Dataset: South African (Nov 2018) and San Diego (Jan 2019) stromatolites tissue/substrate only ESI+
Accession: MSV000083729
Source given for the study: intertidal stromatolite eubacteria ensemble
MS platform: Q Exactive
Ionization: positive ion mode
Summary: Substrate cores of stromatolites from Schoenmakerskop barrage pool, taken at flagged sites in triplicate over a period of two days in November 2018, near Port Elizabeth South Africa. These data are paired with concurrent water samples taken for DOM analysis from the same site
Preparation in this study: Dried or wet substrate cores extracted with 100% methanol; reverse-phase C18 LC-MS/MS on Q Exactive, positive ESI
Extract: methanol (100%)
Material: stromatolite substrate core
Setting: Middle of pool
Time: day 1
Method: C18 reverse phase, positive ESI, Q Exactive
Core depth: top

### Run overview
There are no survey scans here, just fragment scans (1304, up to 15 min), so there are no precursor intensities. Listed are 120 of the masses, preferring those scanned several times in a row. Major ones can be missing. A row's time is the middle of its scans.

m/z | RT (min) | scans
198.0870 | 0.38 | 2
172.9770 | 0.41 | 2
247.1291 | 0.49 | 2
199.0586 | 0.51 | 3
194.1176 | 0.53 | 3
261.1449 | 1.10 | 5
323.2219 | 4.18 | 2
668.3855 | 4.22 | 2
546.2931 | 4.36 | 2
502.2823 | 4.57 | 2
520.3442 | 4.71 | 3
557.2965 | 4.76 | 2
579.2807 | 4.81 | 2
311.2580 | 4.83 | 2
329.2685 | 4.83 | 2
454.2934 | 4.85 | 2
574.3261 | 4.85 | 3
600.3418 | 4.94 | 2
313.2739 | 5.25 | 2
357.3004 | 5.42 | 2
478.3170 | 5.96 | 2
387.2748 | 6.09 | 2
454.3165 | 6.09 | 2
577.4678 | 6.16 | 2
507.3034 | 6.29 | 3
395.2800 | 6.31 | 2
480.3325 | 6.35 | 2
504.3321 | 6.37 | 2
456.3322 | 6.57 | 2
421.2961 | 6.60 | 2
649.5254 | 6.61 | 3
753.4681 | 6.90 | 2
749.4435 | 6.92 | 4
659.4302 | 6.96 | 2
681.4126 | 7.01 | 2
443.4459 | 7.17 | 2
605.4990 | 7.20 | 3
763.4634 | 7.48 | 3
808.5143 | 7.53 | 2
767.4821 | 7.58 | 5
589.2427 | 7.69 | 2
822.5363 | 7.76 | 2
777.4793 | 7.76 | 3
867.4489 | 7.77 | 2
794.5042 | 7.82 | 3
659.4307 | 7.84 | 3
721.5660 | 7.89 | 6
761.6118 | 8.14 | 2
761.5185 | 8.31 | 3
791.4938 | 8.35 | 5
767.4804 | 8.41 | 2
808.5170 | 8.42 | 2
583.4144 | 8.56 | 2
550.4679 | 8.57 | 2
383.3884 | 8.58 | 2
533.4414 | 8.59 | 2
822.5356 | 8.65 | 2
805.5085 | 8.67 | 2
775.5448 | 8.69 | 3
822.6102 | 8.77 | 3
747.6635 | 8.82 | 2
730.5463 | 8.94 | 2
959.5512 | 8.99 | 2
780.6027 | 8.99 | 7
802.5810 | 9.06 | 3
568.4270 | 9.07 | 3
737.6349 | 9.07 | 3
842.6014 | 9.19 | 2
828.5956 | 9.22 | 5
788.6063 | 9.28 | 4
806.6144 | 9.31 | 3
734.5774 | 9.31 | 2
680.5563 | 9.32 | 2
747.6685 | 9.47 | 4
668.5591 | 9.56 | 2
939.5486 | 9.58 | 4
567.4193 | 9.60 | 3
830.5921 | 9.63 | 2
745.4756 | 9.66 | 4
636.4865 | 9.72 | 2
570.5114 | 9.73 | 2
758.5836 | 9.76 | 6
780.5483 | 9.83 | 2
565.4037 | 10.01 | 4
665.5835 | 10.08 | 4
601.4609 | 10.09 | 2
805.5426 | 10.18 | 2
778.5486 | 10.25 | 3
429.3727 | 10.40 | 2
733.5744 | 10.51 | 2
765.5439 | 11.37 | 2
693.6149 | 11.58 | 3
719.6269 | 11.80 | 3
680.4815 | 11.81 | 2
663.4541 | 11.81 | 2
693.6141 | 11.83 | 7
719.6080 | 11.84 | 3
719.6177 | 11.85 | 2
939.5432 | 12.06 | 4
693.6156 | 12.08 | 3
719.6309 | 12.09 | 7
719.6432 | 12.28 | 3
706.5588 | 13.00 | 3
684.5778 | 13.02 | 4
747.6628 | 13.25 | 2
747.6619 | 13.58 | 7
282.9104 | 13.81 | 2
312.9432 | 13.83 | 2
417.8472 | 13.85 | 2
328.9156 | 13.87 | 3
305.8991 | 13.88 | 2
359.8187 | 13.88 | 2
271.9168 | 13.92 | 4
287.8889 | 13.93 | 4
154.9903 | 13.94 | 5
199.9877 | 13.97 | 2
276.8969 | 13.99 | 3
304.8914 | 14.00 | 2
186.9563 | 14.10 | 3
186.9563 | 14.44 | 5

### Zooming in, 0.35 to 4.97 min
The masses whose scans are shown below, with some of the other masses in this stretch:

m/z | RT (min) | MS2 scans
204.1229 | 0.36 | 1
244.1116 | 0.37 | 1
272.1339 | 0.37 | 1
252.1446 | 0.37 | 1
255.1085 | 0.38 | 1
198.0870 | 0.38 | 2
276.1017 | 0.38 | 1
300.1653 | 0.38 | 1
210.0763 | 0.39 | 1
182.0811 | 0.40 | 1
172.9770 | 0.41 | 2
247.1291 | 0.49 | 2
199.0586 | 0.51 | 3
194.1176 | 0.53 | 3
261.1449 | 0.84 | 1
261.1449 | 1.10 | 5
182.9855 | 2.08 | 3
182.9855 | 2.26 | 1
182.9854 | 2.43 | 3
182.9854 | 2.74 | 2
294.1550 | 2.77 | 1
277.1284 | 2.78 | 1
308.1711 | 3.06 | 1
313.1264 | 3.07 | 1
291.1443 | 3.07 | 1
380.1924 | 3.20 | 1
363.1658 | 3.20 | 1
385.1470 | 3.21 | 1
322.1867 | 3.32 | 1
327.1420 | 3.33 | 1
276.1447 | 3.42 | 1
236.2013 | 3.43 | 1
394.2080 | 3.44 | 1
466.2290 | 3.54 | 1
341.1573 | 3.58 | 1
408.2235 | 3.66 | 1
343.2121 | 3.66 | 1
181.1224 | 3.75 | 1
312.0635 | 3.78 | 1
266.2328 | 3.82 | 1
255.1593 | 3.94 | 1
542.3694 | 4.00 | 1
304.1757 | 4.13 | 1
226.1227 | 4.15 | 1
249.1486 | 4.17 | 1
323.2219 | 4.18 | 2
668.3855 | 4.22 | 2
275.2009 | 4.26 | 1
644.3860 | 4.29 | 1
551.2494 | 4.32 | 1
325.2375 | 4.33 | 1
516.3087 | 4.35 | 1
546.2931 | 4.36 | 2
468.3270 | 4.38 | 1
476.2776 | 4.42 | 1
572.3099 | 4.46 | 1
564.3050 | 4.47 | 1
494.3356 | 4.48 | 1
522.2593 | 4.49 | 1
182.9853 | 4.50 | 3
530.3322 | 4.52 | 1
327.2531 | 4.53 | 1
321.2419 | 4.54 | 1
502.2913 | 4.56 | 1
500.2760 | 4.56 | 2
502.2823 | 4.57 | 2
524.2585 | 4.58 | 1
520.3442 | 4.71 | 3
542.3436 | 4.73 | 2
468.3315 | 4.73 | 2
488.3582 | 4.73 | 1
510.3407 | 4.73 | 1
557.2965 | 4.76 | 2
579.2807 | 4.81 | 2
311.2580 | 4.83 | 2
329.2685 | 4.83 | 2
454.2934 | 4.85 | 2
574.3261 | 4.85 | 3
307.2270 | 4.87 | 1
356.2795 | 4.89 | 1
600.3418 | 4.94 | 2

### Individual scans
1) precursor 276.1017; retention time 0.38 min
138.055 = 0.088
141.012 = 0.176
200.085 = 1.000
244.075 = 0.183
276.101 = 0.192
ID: Ranked ion formulas (unconfirmed): C10H18N3O4S+, score 0.80. The first would be C10H17N3O4S as [M+H]+. Under C10H18N3O4S+: fragment formulas: 244.075 C9H14N3O3S+, 200.085 C8H14N3OS+, 141.012 C5H5N2OS+, 138.055 C7H8NO2+. Precursor loses CH4O to 244.075.

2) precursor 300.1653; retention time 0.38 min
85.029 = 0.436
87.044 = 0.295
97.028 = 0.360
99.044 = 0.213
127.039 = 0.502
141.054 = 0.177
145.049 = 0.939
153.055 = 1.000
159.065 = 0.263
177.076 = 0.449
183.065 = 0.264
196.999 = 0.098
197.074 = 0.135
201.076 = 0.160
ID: Ion formula probably C11H26NO8+. The call may need more than this one scan. Confidence 0.55.
Assigned peaks: 85.029 = C4H5O2+; 87.044 = C4H7O2+; 97.028 = C5H5O2+; 99.044 = C5H7O2+; 127.039 = C6H7O3+; 141.054 = C7H9O3+; 145.049 = C6H9O4+; 153.055 = C8H9O3+; 159.065 = C7H11O4+; 183.065 = C9H11O4+; 201.076 = C9H13O5+

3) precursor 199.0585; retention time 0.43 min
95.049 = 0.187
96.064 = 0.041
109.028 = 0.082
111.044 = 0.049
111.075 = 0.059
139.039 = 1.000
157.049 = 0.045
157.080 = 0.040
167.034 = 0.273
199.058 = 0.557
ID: Ion formula probably C7H12NaO5+. Confidence 0.51.
Assigned peaks: 95.049 = C6H7O+; 109.028 = C6H5O2+; 111.044 = C6H7O2+; 139.039 = C7H7O3+; 157.049 = C7H9O4+; 199.058 = precursor

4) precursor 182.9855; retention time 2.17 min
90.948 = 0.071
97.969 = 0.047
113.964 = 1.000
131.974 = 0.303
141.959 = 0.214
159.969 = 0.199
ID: Likely inorganic or metal-containing ion. Confidence 0.80.

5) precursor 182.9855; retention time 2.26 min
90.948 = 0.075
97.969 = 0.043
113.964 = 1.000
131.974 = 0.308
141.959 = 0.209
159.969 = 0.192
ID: Likely inorganic or metal-containing ion. Confidence 0.80.

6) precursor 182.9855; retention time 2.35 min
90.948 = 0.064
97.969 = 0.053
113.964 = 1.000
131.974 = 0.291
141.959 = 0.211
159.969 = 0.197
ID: Likely inorganic or metal-containing ion. Confidence 0.80.

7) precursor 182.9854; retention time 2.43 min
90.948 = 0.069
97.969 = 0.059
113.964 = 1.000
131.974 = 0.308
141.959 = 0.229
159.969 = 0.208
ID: Likely inorganic or metal-containing ion. Confidence 0.80.

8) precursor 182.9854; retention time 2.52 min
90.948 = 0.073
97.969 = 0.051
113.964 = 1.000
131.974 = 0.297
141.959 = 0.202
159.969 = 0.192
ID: Likely inorganic or metal-containing ion. Confidence 0.80.

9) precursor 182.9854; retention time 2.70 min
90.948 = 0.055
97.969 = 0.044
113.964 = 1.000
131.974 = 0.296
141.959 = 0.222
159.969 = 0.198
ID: Likely inorganic or metal-containing ion. Confidence 0.80.

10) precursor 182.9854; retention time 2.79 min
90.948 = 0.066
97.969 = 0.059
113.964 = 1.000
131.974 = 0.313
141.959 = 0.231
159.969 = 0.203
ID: Likely inorganic or metal-containing ion. Confidence 0.80.

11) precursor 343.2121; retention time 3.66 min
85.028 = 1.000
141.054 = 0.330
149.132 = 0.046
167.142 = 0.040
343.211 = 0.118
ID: Ion formula probably C18H31O6+. Confidence 0.65.
Chance of each structure for C18H30O6 [M+H]+: 10-(3-oxobutanoyloxy)decyl 3-oxobutanoate, CC(=O)CC(=O)OCCCCCCCCCCOC(=O)CC(C)=O (0.11); something else (0.89)
Assigned peaks: 85.028 = C4H5O2+; 141.054 = C7H9O3+; 149.132 = C11H17+ (C7H14O6 lost); 167.142 = C11H19O+ (C7H12O5 lost); 343.211 = precursor

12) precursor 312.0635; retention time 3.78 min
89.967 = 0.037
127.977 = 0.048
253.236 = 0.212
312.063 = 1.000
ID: Composition C18H11NNaO3+; not identified further. Another ion of the same compound would help confirm this.

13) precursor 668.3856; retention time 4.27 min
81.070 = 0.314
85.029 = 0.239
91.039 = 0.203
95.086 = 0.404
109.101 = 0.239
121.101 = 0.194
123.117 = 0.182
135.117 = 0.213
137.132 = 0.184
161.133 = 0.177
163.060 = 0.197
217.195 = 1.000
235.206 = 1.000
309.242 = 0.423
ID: Ion formula probably C31H58NO14+.
Assigned peaks: 81.070 = C6H9+; 85.029 = C4H5O2+; 91.039 = C3H7O3+; 95.086 = C7H11+; 109.101 = C8H13+; 121.101 = C9H13+; 123.117 = C9H15+; 135.117 = C10H15+; 137.132 = C10H17+; 161.133 = C12H17+; 163.060 = C6H11O5+; 217.195 = C16H25+; 235.206 = C16H27O+; 309.242 = C19H33O3+

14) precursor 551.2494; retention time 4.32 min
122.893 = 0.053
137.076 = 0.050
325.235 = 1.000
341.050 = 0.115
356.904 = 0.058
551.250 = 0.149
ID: A weak lead: SQMG 14:0, C23H44O11S, [M+Na]+. Confidence 0.67.
Assigned peaks: 325.235 = C17H34NaO4+; 551.250 = precursor

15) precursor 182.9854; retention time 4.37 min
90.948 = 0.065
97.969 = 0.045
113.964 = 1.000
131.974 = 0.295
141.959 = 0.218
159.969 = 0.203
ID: Likely inorganic or metal-containing ion. Confidence 0.80.

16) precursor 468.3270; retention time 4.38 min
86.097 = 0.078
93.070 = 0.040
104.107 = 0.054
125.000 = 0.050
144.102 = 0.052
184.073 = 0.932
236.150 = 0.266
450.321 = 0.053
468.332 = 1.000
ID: Small ions: 104.107 C5H14NO+, 86.097 C5H12N+.

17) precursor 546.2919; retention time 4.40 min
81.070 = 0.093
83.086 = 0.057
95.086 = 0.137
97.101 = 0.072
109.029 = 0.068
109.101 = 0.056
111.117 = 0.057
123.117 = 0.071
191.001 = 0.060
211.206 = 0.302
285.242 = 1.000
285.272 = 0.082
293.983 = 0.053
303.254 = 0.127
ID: Appears at about the same time as scan 14, and the two masses fit one molecule, C23H44O11S, as [M+Na]+ there and [M+NH4]+ here. A weak lead: SQMG 14:0, C23H44O11S, [M+NH4]+. Confidence 0.65.
Assigned peaks: 81.070 = C6H9+; 83.086 = C6H11+; 95.086 = C7H11+; 97.101 = C7H13+; 109.029 = C6H5O2+; 109.101 = C8H13+; 111.117 = C8H15+; 123.117 = C9H15+; 191.001 = C6H7O5S+; 211.206 = C14H27O+; 285.242 = C17H33O3+; 303.254 = C17H35O4+

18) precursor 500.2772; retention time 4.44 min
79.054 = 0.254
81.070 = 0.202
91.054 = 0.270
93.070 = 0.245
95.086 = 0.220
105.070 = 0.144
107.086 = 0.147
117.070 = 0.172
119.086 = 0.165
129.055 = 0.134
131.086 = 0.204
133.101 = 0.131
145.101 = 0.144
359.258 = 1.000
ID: Lipid: LPE 20:5 (C25H42NO7P, [M+H]+). The chain is known only by its carbons and double bonds.
Assigned peaks: 79.054 = C6H7+; 81.070 = C6H9+; 91.054 = C7H7+; 93.070 = C7H9+; 95.086 = C7H11+; 105.070 = C8H9+; 107.086 = C8H11+; 117.070 = C9H9+; 119.086 = C9H11+; 129.055 = C6H9O3+; 131.086 = C10H11+; 133.101 = C10H13+; 145.101 = C11H13+; 359.258 = C23H35O3+ (C2H8NO4P lost)

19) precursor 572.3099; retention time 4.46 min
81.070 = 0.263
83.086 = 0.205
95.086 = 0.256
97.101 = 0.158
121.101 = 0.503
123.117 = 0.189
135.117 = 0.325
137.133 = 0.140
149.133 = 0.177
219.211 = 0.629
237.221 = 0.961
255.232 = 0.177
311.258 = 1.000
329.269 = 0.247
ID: Probably SQMG 16:1, C25H46O11S, as [M+NH4]+. Confidence 0.79.
Assigned peaks: 81.070 = C6H9+; 83.086 = C6H11+; 95.086 = C7H11+; 97.101 = C7H13+; 121.101 = C9H13+; 123.117 = C9H15+; 135.117 = C10H15+; 137.133 = C10H17+; 149.133 = C11H17+; 219.211 = C16H27+; 237.221 = C16H29O+; 255.232 = C16H31O2+; 311.258 = C19H35O3+; 329.269 = C19H37O4+

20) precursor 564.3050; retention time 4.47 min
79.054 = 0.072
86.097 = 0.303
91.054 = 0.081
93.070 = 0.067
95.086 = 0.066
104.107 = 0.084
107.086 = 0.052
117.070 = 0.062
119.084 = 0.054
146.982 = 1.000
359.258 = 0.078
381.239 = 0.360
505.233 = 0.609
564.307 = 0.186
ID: Probably LPC 20:5, C28H48NO7P, as [M+Na]+. Confidence 0.80.
Assigned peaks: 79.054 = C6H7+; 86.097 = C5H12N+; 91.054 = C7H7+; 93.070 = C7H9+; 95.086 = C7H11+; 104.107 = C5H14NO+; 107.086 = C8H11+; 117.070 = C9H9+; 146.982 = C2H5NaO4P+; 359.258 = C23H35O3+; 505.233 = C25H39NaO7P+ (C3H9N lost); 564.307 = precursor

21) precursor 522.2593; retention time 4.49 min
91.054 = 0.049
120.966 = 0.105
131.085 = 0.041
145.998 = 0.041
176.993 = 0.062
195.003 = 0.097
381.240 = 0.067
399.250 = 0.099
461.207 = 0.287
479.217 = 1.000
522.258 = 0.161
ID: Elutes with scan 18, and the two masses fit one molecule, C25H42NO7P, as [M+H]+ there and [M+Na]+ here. A weak lead: LPE 20:5, C25H42NO7P, [M+Na]+. Confidence 0.68.
Assigned peaks: 91.054 = C7H7+; 131.085 = C10H11+; 145.998 = C2H6NNaO3P+; 176.993 = C3H7NaO5P+; 195.003 = C3H9NaO6P+; 461.207 = C23H35NaO6P+ (C2H7NO lost); 479.217 = C23H37NaO7P+ (C2H5N lost); 522.258 = precursor

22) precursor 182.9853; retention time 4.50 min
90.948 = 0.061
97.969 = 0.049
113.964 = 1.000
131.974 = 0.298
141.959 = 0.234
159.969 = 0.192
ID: Likely inorganic or metal-containing ion. Confidence 0.80.

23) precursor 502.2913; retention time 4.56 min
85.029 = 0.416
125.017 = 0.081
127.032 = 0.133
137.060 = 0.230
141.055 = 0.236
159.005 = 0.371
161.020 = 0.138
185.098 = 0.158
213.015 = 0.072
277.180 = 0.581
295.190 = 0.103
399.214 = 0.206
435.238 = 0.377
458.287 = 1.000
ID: Small ions: 141.055 C7H9O3+, 85.029 C4H5O2+.

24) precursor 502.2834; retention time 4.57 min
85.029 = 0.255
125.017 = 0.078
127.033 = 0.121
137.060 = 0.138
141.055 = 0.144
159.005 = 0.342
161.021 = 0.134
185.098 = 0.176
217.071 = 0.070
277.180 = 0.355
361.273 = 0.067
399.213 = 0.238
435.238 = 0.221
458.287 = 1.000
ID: Small ions: 141.055 C7H9O3+, 85.029 C4H5O2+.

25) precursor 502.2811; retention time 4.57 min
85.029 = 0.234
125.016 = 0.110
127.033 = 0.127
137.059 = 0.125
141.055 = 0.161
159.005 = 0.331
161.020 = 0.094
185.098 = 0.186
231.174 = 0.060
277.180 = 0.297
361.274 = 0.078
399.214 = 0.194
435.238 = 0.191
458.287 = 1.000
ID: Small ions: 141.055 C7H9O3+, 85.029 C4H5O2+.

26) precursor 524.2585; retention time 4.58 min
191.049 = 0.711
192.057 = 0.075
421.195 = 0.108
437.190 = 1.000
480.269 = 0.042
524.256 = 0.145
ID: Ranked ion formulas (unconfirmed): C37H34NO2+, score 0.67; C29H38N3O4S+, score 0.32. The first would be C37H33NO2 as [M+H]+. Under C37H34NO2+: peaks explained: 480.269 C36H34N+, 437.190 C33H25O+, 421.195 C33H25+.

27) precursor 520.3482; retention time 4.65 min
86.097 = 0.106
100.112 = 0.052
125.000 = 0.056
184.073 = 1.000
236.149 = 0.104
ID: Small ions: 100.112 C6H14N+, 86.097 C5H12N+.

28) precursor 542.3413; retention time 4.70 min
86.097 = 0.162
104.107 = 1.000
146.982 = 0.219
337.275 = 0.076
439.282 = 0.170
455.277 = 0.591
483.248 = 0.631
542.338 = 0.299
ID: Small ions: 104.107 C5H14NO+, 86.097 C5H12N+. Commonly read as 104.107 (choline), though other structures fit.

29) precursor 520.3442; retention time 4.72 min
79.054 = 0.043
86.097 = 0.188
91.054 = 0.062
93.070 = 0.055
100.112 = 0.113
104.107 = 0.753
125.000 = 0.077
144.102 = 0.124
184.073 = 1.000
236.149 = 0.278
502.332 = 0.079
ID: Small ions: 144.102 C7H14NO2+, 104.107 C5H14NO+, 100.112 C6H14N+, 93.070 C7H9+, 91.054 C7H7+, 86.097 C5H12N+. Commonly read as 104.107 (choline), though other structures fit.

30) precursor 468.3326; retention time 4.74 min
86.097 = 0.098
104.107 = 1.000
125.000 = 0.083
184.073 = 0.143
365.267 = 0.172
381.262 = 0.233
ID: Ranked ion formulas (unconfirmed): C26H46NO6+, score 0.68. Under C26H46NO6+: peaks explained: 365.267 C22H37O4+, 104.107 C5H14NO+, 86.097 C5H12N+.

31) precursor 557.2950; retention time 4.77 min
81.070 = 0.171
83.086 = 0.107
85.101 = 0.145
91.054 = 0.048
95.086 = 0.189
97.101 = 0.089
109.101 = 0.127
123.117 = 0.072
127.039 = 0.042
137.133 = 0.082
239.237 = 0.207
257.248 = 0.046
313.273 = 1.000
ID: Small ions: 137.133 C10H17+, 123.117 C9H15+, 109.101 C8H13+, 97.101 C7H13+, 95.086 C7H11+, 85.101 C6H13+, 83.086 C6H11+, 81.070 C6H9+.

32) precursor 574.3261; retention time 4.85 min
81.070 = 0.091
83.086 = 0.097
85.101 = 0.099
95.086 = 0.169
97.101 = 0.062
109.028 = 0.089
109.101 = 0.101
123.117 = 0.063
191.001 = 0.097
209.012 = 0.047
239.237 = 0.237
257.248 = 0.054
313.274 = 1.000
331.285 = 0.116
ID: A weak lead: SQMG 16:0, C25H48O11S, [M+NH4]+. Confidence 0.59.
Assigned peaks: 81.070 = C6H9+; 83.086 = C6H11+; 85.101 = C6H13+; 95.086 = C7H11+; 97.101 = C7H13+; 109.028 = C6H5O2+; 109.101 = C8H13+; 123.117 = C9H15+; 191.001 = C6H7O5S+; 209.012 = C6H9O6S+; 239.237 = C16H31O+; 257.248 = C16H33O2+; 313.274 = C19H37O3+; 331.285 = C19H39O4+

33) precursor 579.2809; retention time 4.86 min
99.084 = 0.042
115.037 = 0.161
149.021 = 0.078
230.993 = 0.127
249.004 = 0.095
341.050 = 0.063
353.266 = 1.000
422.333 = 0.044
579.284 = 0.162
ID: Appears at about the same time as scan 32, and together they fit one molecule, C25H48O11S, as [M+NH4]+ there and [M+Na]+ here. Probably SQMG 16:0, C25H48O11S, as [M+Na]+. Confidence 0.73.
Assigned peaks: 115.037 = C3H8NaO3+; 353.266 = C19H38NaO4+; 579.284 = precursor

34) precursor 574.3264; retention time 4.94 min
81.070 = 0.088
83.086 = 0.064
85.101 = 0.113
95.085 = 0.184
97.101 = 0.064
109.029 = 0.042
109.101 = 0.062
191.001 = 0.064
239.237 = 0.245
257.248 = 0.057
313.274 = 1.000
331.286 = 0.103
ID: Comes out with scan 33, and together they fit one molecule, C25H48O11S, as [M+Na]+ there and [M+NH4]+ here. A weak lead: SQMG 16:0, C25H48O11S, [M+NH4]+. Confidence 0.59.
Assigned peaks: 81.070 = C6H9+; 83.086 = C6H11+; 85.101 = C6H13+; 95.085 = C7H11+; 97.101 = C7H13+; 109.029 = C6H5O2+; 109.101 = C8H13+; 191.001 = C6H7O5S+; 239.237 = C16H31O+; 257.248 = C16H33O2+; 313.274 = C19H37O3+; 331.286 = C22H37NO+•

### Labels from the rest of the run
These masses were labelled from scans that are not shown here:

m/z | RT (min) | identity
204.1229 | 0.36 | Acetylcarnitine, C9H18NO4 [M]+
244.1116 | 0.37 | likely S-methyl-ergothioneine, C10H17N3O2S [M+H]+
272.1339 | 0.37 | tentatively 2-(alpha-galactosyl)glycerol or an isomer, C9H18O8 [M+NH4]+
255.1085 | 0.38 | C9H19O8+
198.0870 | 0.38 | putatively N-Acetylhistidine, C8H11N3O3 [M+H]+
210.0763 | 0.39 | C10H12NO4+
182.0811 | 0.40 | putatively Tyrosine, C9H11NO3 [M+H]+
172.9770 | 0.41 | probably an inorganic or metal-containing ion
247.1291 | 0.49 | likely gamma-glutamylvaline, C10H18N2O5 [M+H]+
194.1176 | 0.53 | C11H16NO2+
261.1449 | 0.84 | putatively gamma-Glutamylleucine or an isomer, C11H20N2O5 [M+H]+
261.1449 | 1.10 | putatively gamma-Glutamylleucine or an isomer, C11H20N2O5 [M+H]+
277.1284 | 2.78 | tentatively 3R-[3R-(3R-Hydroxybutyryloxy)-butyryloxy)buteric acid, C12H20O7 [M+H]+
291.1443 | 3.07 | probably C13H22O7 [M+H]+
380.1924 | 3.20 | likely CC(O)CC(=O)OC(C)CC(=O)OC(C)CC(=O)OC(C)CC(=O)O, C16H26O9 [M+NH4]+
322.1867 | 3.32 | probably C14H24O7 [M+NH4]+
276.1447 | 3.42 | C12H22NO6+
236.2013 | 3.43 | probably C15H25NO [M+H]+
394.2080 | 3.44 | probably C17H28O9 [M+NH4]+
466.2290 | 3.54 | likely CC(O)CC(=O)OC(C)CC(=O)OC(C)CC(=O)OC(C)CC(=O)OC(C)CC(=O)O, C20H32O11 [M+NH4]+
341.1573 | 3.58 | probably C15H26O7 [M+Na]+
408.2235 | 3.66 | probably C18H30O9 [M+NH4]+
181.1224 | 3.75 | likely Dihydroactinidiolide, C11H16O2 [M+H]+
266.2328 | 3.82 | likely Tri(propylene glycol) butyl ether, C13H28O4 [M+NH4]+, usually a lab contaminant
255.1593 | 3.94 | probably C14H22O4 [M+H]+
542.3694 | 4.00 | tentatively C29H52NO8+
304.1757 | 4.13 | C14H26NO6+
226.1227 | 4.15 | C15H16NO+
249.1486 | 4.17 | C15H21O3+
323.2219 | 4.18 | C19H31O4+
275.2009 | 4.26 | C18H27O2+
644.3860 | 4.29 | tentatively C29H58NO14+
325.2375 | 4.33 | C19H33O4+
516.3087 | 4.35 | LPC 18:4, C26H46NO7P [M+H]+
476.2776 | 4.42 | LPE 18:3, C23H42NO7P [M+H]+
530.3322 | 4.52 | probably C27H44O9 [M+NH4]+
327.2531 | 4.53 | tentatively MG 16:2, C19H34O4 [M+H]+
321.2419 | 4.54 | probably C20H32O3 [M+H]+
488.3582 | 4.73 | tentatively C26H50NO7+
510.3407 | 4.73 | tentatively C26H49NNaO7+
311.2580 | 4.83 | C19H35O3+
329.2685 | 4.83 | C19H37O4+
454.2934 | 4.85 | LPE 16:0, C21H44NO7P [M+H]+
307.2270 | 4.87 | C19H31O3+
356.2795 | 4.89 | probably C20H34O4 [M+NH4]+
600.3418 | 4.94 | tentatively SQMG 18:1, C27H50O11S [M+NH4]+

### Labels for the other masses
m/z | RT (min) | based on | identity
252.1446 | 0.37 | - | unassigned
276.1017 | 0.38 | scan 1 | unassigned
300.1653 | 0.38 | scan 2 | tentatively C11H26NO8+
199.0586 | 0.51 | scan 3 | tentatively C7H12NaO5+
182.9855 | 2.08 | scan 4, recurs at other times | probably an inorganic or metal-containing ion (perhaps background, or a peak's tail)
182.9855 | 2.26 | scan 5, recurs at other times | probably an inorganic or metal-containing ion (perhaps background, or a peak's tail)
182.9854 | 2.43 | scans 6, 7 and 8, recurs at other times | probably an inorganic or metal-containing ion (perhaps background, or a peak's tail)
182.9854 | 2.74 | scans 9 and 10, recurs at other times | probably an inorganic or metal-containing ion (perhaps background, or a peak's tail)
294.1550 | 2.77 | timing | probably [M+NH4]+ of the molecule that gives 277.1284 (C12H20O7)
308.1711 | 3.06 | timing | probably [M+NH4]+ of the molecule that gives 291.1443 (C13H22O7)
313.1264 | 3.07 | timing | probably [M+Na]+ of the molecule that gives 291.1443 (C13H22O7)
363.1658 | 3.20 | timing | probably [M+H]+ of the molecule that gives 380.1924 (C16H26O9)
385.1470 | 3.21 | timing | probably [M+Na]+ of the molecule that gives 380.1924 (C16H26O9)
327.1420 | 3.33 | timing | probably [M+Na]+ of the molecule that gives 322.1867 (C14H24O7)
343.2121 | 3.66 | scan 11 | tentatively C18H31O6+
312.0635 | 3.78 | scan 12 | probably C18H11NNaO3+
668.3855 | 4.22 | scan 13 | tentatively C31H58NO14+
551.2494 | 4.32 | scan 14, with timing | probably [M+Na]+ of the molecule that gives 546.2931 (tentatively SQMG 14:0)
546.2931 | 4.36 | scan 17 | tentatively SQMG 14:0, C23H44O11S [M+NH4]+
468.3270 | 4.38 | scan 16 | unassigned
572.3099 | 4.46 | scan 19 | likely SQMG 16:1, C25H46O11S [M+NH4]+
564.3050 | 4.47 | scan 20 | likely LPC 20:5, C28H48NO7P [M+Na]+
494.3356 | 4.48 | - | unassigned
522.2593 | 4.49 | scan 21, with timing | probably [M+Na]+ of the molecule that gives 500.2760 (LPE 20:5)
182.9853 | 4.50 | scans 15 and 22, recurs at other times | probably an inorganic or metal-containing ion (perhaps background, or a peak's tail)
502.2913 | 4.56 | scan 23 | unassigned
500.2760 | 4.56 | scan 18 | LPE 20:5, C25H42NO7P [M+H]+
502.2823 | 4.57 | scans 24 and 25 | unassigned
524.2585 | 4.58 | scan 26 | unassigned
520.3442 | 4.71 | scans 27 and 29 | unassigned
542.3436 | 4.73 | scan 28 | unassigned
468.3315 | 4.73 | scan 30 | unassigned
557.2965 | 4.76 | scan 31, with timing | probably [M+H]+ of the molecule that gives 579.2807 (likely SQMG 16:0)
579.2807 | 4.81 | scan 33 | likely SQMG 16:0, C25H48O11S [M+Na]+
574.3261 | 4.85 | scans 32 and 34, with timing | probably [M+NH4]+ of the molecule that gives 579.2807 (likely SQMG 16:0)

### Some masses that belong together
- At 2.78 min, 2 masses probably come from one molecule, tentatively 3R-[3R-(3R-Hydroxybutyryloxy)-butyryloxy)buteric acid (C12H20O7): 277.1284 [M+H]+ and 294.1550 [M+NH4]+.
- At 3.07 min, 3 masses probably come from one molecule, C13H22O7: 291.1443 [M+H]+, 313.1264 [M+Na]+ and 308.1711 [M+NH4]+.
- At 3.20 min, 3 masses probably come from one molecule, likely CC(O)CC(=O)OC(C)CC(=O)OC(C)CC(=O)OC(C)CC(=O)O (C16H26O9): 380.1924 [M+NH4]+, 363.1658 [M+H]+ and 385.1470 [M+Na]+.
- At 3.32 min, 2 masses probably come from one molecule, C14H24O7: 322.1867 [M+NH4]+ and 327.1420 [M+Na]+.
- At 4.36 min, 2 masses probably come from one molecule, tentatively SQMG 14:0 (C23H44O11S): 546.2931 [M+NH4]+ and 551.2494 [M+Na]+.
- At 4.56 min, 2 masses probably come from one molecule, LPE 20:5 (C25H42NO7P): 500.2760 [M+H]+ and 522.2593 [M+Na]+.
- At 4.81 min, 3 masses probably come from one molecule, likely SQMG 16:0 (C25H48O11S): 579.2807 [M+Na]+, 557.2965 [M+H]+ and 574.3261 [M+NH4]+.